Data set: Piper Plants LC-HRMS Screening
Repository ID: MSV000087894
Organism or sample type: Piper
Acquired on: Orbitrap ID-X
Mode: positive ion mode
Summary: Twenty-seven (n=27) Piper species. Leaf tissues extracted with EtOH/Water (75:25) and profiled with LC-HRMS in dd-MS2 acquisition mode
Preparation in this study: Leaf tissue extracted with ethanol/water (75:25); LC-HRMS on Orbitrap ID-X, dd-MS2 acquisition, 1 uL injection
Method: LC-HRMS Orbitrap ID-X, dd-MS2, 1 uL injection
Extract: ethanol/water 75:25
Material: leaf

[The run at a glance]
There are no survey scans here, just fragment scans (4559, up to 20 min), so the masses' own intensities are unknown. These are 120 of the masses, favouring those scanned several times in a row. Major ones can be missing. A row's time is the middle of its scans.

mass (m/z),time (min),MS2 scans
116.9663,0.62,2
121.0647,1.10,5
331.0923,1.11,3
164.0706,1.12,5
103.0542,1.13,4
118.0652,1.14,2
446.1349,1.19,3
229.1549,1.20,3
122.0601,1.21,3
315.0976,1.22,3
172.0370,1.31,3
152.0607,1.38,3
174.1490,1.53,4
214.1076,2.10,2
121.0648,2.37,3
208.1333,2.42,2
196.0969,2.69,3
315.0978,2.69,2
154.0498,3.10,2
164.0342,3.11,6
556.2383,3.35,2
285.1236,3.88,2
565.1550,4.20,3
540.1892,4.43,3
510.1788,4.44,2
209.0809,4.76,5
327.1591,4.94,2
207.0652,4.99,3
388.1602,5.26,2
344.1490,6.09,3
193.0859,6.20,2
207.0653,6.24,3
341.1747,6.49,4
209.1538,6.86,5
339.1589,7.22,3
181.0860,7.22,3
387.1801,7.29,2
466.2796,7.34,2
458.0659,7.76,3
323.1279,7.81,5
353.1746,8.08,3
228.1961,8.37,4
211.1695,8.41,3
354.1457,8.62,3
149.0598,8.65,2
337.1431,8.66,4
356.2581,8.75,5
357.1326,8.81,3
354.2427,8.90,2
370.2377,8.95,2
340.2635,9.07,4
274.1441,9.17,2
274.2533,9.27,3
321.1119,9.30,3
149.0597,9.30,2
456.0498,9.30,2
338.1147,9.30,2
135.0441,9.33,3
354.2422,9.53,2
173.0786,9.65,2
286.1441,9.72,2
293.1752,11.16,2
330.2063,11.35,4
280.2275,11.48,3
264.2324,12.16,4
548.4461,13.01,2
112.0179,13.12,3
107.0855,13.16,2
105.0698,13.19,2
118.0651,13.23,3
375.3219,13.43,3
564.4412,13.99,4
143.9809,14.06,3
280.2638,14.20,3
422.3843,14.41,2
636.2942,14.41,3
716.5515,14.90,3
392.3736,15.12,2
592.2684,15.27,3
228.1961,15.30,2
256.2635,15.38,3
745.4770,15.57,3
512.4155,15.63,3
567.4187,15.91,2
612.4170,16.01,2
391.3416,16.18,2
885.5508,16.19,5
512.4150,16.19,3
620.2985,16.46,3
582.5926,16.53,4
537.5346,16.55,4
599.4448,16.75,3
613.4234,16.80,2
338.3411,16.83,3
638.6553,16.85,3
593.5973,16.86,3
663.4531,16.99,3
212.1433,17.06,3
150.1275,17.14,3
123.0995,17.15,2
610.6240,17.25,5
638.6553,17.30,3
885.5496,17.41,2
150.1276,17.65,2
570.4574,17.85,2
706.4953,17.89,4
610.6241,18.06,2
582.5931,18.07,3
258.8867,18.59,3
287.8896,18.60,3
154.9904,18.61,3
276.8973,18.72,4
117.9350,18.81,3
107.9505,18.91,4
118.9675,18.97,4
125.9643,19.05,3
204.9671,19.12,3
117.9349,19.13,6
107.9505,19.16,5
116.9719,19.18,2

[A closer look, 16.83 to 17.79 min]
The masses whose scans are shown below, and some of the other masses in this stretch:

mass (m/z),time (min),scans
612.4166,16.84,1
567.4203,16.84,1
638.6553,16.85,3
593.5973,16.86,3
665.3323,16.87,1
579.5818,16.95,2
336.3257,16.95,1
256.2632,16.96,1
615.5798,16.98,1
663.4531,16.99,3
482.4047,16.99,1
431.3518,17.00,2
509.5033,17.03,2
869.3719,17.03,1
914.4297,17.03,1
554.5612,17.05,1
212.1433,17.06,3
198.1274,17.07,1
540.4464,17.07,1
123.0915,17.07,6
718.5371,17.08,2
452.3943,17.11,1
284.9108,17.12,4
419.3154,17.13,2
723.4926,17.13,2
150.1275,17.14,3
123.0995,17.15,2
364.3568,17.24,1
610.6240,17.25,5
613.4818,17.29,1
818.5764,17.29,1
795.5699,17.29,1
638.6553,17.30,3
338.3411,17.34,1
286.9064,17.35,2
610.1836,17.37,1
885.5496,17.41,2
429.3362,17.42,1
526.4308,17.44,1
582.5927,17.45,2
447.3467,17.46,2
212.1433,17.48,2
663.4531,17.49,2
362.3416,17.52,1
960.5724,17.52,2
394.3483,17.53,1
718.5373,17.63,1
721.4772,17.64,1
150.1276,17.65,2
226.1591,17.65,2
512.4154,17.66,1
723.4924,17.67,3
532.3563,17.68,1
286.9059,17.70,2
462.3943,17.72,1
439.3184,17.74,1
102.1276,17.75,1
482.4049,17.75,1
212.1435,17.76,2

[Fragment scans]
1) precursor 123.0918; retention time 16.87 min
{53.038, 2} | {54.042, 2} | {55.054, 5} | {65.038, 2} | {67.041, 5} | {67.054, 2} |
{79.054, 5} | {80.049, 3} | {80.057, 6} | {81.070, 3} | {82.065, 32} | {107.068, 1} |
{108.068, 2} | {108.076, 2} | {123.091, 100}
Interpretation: By mass alone: 82.065 C5H8N+, 81.070 C6H9+, 80.049 C5H6N+, 79.054 C6H7+, 55.054 C4H7+. Candidate ion formulas, none certain: C7H11N2+ 0.89. Top candidate: [M+H]+ of C7H10N2. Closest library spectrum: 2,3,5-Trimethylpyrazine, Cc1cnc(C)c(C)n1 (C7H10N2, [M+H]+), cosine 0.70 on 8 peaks; too weak to name it.

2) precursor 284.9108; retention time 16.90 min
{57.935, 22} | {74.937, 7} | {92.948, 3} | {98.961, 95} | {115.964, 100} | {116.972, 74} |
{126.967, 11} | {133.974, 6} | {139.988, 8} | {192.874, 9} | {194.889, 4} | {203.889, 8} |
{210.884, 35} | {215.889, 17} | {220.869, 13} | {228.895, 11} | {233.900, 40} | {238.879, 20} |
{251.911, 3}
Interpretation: Reads as inorganic or metal-containing ion. (p = 0.80)

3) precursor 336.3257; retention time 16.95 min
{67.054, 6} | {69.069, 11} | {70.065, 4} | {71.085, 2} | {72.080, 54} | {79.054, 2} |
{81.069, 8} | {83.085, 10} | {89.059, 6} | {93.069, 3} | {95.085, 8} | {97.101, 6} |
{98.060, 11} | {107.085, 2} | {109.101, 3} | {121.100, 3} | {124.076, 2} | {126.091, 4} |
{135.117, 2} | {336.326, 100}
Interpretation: Assigned product ions: 98.060 C5H8NO+, 83.085 C6H11+, 72.080 C4H10N+, 69.069 C5H9+. Likely formula C22H41NO ([M+H]+, ion C22H42NO+). (p = 0.84) Class: Pyrrolidines.

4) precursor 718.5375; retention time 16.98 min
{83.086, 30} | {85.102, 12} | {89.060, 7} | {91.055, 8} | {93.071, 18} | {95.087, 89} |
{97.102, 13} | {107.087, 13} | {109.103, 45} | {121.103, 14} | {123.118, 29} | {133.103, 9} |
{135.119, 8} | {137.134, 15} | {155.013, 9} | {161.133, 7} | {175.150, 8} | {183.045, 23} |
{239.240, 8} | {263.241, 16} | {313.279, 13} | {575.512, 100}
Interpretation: Ion formula probably C39H77NO8P+.

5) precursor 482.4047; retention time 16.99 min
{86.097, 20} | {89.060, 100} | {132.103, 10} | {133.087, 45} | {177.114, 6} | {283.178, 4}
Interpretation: Likely formula C25H52O7 ([M+NH4]+, ion C25H56NO7+). (p = 0.86). Class: Organooxygen compounds.
Ranked candidates for C25H52O7 [M+NH4]+: CCCCCCCCCCCCCOCCOCCOCCOCCOCCOCCO: 27%; CCCCCCCCCCCC(C)OCCOCCOCCOCCOCCOCCO (in silico): 8%; other: 65%

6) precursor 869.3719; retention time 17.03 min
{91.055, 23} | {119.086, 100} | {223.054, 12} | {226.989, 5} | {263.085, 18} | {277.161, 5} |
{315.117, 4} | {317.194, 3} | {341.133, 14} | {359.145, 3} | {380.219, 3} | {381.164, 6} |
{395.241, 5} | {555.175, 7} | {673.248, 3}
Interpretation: Assigned ions: 263.085 C21H11+, 119.086 C9H11+, 91.055 C7H7+. Likely formula C53H58O7P2 ([M+H]+, ion C53H59O7P2+). (p = 0.78).
Ranked candidates for C53H58O7P2 [M+H]+: CC(C)(c1ccccc1)c1ccc(OP2OCC3(CO2)COP(=O)(Oc2ccc(C(C)(C)c4ccccc4)cc2C(C)(C)c2ccccc2)OC3)c(C(C)(C)c2ccccc2)c1 (in silico): 15%; other: 85%

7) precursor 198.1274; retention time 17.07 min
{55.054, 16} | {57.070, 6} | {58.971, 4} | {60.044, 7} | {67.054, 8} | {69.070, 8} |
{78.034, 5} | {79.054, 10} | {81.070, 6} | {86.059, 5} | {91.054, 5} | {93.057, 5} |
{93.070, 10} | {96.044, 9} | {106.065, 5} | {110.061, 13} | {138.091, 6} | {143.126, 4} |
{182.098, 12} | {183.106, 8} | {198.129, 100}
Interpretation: Ion formula probably C14H16N+. (p = 0.68)

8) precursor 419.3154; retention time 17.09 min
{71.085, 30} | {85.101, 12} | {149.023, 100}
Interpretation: Assigned ions: 149.023 C8H5O3+, 85.101 C6H13+, 71.085 C5H11+. Likely Diisononyl phthalate, CC(C)CCCCCCOC(=O)c1ccccc1C(=O)OCCCCCCC(C)C or a close isomer (C26H42O4, [M+H]+). (p = 0.83). Class: Benzene and substituted derivatives.
Ranked candidates for C26H42O4 [M+H]+: Diisononyl phthalate, CC(C)CCCCCCOC(=O)c1ccccc1C(=O)OCCCCCCC(C)C: 42%; Bis(3,5,5-trimethylhexyl) phthalate, CC(CCOC(=O)c1ccccc1C(=O)OCCC(C)CC(C)(C)C)CC(C)(C)C: 9%; bis(2,4-dimethylheptyl) benzene-1,2-dicarboxylate, CCCC(C)CC(C)COC(=O)c1ccccc1C(=O)OCC(C)CC(C)CCC: 5%; Dinonyl phthalate, CCCCCCCCCOC(=O)c1ccccc1C(=O)OCCCCCCCCC: 4%; other: 40%

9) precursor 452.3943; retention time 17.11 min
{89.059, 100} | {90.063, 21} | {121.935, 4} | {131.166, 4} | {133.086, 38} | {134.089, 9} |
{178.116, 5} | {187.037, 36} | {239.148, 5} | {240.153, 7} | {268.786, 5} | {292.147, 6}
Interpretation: Ion formula probably C24H54NO6+. (p = 0.68)

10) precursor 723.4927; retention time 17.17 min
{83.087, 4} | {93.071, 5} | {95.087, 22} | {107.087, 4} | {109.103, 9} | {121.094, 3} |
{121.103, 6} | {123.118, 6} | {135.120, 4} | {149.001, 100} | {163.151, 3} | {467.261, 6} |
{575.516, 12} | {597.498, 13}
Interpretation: Ion formula probably C39H73NaO8P+. Another ion of the same compound would help confirm this. (p = 0.74)

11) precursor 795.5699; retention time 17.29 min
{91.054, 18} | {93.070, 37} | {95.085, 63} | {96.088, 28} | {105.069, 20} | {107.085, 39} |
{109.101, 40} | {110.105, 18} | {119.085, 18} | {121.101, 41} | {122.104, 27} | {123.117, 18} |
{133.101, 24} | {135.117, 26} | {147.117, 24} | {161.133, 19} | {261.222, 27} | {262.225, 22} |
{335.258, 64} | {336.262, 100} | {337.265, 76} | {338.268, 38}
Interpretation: By mass alone: 121.101 C9H13+, 109.101 C8H13+, 107.085 C8H11+, 95.085 C7H11+, 93.070 C7H9+.

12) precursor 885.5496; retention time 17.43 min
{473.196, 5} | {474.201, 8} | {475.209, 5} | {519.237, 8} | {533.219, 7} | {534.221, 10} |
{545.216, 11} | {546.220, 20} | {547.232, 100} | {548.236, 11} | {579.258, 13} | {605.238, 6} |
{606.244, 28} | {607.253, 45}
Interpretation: Fragments: 607.253 C35H35N4O6+, 579.258 C34H35N4O5+, 547.232 C33H31N4O4+, 545.216 C33H29N4O4+. Ion formula probably C55H73N4O6+. (p = 0.51).
Ranked candidates for C55H72N4O6 [M+H]+: Pheophytin-b, C=Cc1c(C)c2cc3nc(c4c5[nH]c(cc6nc(cc1[nH]2)C(C=O)=C6CC)c(C)c5C(=O)C4C(=O)OC)C(CCC(=O)OCC=C(C)CCCC(C)CCCC(C)CCCC(C)C)C3C: 11%; C=CC1=C(C)C2=NC1=CC1=NC(=CC3=NC4=C(C5=NC(=C2)C(C)C5CCC(=O)OCC=C(C)CCCC(C)CCCC(C)CCCC(C)C)C(O)(C(=O)OC)C(=O)C4=C3C)C(CC)=C1C: 11%; other: 78%

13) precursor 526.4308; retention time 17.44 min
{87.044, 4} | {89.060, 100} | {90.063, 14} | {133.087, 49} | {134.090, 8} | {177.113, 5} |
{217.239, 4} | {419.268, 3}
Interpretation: Likely formula C27H56O8 ([M+NH4]+, ion C27H60NO8+). (p = 0.88). Class: Organooxygen compounds.
Ranked candidates for C27H56O8 [M+NH4]+: CCCCCCCCCCCCCOCCOCCOCCOCCOCCOCCOCCO: 18%; CCCCCCCCCCCC(C)OCCOCCOCCOCCOCCOCCOCCO (in silico): 6%; other: 76%

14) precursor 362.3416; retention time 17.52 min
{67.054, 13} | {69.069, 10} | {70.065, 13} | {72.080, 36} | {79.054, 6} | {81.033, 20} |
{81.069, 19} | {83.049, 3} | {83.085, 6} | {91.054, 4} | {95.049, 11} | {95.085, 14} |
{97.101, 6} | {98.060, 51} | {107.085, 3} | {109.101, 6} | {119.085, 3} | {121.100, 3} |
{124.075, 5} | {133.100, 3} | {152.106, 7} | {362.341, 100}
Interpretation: Tentatively the lipid FA 20:2 amide of pyrrolidine (C24H43NO, [M+H]+). (p = 0.65)

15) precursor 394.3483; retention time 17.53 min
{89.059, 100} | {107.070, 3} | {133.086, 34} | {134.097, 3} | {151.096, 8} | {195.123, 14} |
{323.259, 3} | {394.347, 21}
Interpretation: By mass alone: 151.096 C6H15O4+, 133.086 C6H13O3+, 89.059 C4H9O2+. Possible markers: 133.086 (polyethylene glycol unit), 89.059 (polyethylene glycol unit).

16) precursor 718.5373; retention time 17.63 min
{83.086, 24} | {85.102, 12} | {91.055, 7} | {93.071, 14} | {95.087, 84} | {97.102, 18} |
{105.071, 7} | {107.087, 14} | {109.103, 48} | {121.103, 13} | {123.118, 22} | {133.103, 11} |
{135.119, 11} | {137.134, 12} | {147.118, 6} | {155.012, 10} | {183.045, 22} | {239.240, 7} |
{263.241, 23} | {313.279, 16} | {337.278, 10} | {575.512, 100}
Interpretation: Ion formula probably C39H77NO8P+.

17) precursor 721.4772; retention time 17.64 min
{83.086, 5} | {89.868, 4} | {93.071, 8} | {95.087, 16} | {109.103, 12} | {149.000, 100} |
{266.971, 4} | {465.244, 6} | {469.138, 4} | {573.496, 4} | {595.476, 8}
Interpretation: Probably PA 36:3, C39H71O8P, as [M+Na]+. Another ion of the same compound would help confirm this. (p = 0.77)

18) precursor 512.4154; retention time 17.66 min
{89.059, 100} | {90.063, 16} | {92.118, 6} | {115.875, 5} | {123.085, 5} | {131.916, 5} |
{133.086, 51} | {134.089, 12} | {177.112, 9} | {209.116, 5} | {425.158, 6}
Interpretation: By mass alone: 133.086 C6H13O3+, 89.059 C4H9O2+. Possible markers: 133.086 (polyethylene glycol unit), 89.059 (polyethylene glycol unit).

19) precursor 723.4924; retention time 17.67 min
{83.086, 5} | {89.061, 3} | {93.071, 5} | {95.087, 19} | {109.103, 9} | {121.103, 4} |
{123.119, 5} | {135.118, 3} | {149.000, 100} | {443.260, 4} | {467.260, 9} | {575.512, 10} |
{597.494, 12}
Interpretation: Ion formula probably C39H73NaO8P+. (p = 0.58).
Ranked candidates for C39H73O8P [M+Na]+: 1-palmitoyl-2-linoleoyl-glycero-3-phosphoethanol, CCCCCC=CCC=CCCCCCCCC(=O)OC(COC(=O)CCCCCCCCCCCCCCC)COP(=O)(O)OCC: 10%; CCCCCC=CCC=CCCCCCCCC(=O)OCC(COP(=O)(O)OCC)OC(=O)CCCCCCCCCCCCCCC: 4%; other: 86%

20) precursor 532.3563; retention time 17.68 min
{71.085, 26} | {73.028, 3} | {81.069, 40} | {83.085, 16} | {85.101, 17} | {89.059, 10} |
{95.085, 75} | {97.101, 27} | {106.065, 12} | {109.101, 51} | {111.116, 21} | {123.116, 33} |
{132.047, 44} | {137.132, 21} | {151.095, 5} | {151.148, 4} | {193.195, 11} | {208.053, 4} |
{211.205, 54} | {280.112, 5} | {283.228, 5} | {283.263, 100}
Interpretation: By mass alone: 123.116 C9H15+, 109.101 C8H13+, 97.101 C7H13+, 95.085 C7H11+, 81.069 C6H9+. Candidate ion formulas, none certain: C30H50N3O3S+ 0.43.

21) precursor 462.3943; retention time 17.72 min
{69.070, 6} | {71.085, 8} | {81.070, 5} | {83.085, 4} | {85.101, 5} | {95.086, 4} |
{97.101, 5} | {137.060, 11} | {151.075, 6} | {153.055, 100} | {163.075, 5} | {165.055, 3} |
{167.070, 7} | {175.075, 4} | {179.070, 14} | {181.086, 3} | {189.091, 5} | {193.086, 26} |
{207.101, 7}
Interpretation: Ion formula probably C29H52NO3+. The call may need more than this one scan. (p = 0.59)

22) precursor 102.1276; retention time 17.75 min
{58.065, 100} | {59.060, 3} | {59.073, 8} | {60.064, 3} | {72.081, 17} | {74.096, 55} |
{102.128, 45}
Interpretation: Losses from the precursor: C2H4 to 74.096. Likely Triethylamine, CCN(CC)CC (C6H15N, [M+H]+). (p = 0.81). Class: Organonitrogen compounds.
Ranked candidates for C6H15N [M+H]+: Triethylamine, CCN(CC)CC: 81%; other: 19%

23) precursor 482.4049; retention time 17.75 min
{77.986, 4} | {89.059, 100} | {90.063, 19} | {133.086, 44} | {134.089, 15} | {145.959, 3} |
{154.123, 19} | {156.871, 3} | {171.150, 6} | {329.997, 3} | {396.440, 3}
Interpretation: By mass alone: 171.150 C9H19N2O+, 154.123 C9H16NO+, 133.086 C6H13O3+, 89.059 C4H9O2+. Possible markers: 133.086 (polyethylene glycol unit), 89.059 (polyethylene glycol unit).

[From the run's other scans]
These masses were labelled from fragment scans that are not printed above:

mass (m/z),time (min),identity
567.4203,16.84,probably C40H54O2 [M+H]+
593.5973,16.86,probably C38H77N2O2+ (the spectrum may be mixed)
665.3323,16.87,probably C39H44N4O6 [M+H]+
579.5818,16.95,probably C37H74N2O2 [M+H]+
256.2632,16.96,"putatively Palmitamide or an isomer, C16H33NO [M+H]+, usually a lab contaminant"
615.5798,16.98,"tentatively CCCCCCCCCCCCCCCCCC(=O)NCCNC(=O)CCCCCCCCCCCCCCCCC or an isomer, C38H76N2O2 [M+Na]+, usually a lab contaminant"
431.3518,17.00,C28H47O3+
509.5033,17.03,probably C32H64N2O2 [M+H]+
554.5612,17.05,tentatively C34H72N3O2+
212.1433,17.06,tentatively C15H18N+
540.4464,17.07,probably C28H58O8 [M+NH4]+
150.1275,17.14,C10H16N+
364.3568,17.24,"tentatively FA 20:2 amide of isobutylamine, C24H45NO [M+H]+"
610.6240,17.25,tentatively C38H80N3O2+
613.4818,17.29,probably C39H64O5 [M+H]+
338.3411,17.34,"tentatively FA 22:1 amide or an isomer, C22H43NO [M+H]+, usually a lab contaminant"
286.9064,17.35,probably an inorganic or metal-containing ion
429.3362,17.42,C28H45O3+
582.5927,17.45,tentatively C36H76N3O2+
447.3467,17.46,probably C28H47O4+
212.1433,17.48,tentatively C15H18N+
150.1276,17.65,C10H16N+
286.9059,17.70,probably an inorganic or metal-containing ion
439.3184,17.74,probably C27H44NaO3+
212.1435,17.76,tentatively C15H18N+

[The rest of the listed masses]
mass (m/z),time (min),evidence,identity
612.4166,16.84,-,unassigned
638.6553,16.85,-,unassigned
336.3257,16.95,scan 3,probably C22H41NO [M+H]+
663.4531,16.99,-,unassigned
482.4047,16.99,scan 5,probably C25H52O7 [M+NH4]+
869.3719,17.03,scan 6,probably C53H58O7P2 [M+H]+
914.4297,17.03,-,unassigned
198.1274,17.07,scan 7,tentatively C14H16N+
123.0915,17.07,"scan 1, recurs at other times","unassigned (perhaps background, or a peak's tail)"
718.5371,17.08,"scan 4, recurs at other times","tentatively C39H77NO8P+ (perhaps background, or a peak's tail)"
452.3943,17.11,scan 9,tentatively C24H54NO6+
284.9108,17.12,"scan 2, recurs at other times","probably an inorganic or metal-containing ion (perhaps background, or a peak's tail)"
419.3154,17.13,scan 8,"likely Diisononyl phthalate or an isomer, C26H42O4 [M+H]+, usually a lab contaminant"
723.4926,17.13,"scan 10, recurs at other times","tentatively C39H73NaO8P+ (perhaps background, or a peak's tail)"
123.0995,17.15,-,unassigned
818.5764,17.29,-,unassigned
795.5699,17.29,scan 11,unassigned
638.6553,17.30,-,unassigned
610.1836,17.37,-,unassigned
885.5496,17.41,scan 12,tentatively C55H73N4O6+
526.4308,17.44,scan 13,probably C27H56O8 [M+NH4]+
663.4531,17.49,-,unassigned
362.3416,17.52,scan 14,"tentatively FA 20:2 amide of pyrrolidine, C24H43NO [M+H]+"
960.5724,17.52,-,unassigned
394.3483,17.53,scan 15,unassigned
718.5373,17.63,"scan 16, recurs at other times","tentatively C39H77NO8P+ (perhaps background, or a peak's tail)"
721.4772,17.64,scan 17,"likely PA 36:3, C39H71O8P [M+Na]+"
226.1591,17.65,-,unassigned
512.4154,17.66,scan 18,unassigned
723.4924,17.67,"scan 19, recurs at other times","tentatively C39H73NaO8P+ (perhaps background, or a peak's tail)"
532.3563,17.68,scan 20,unassigned
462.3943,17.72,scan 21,tentatively C29H52NO3+
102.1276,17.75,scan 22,"likely Triethylamine, C6H15N [M+H]+, usually a lab contaminant"
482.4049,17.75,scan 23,unassigned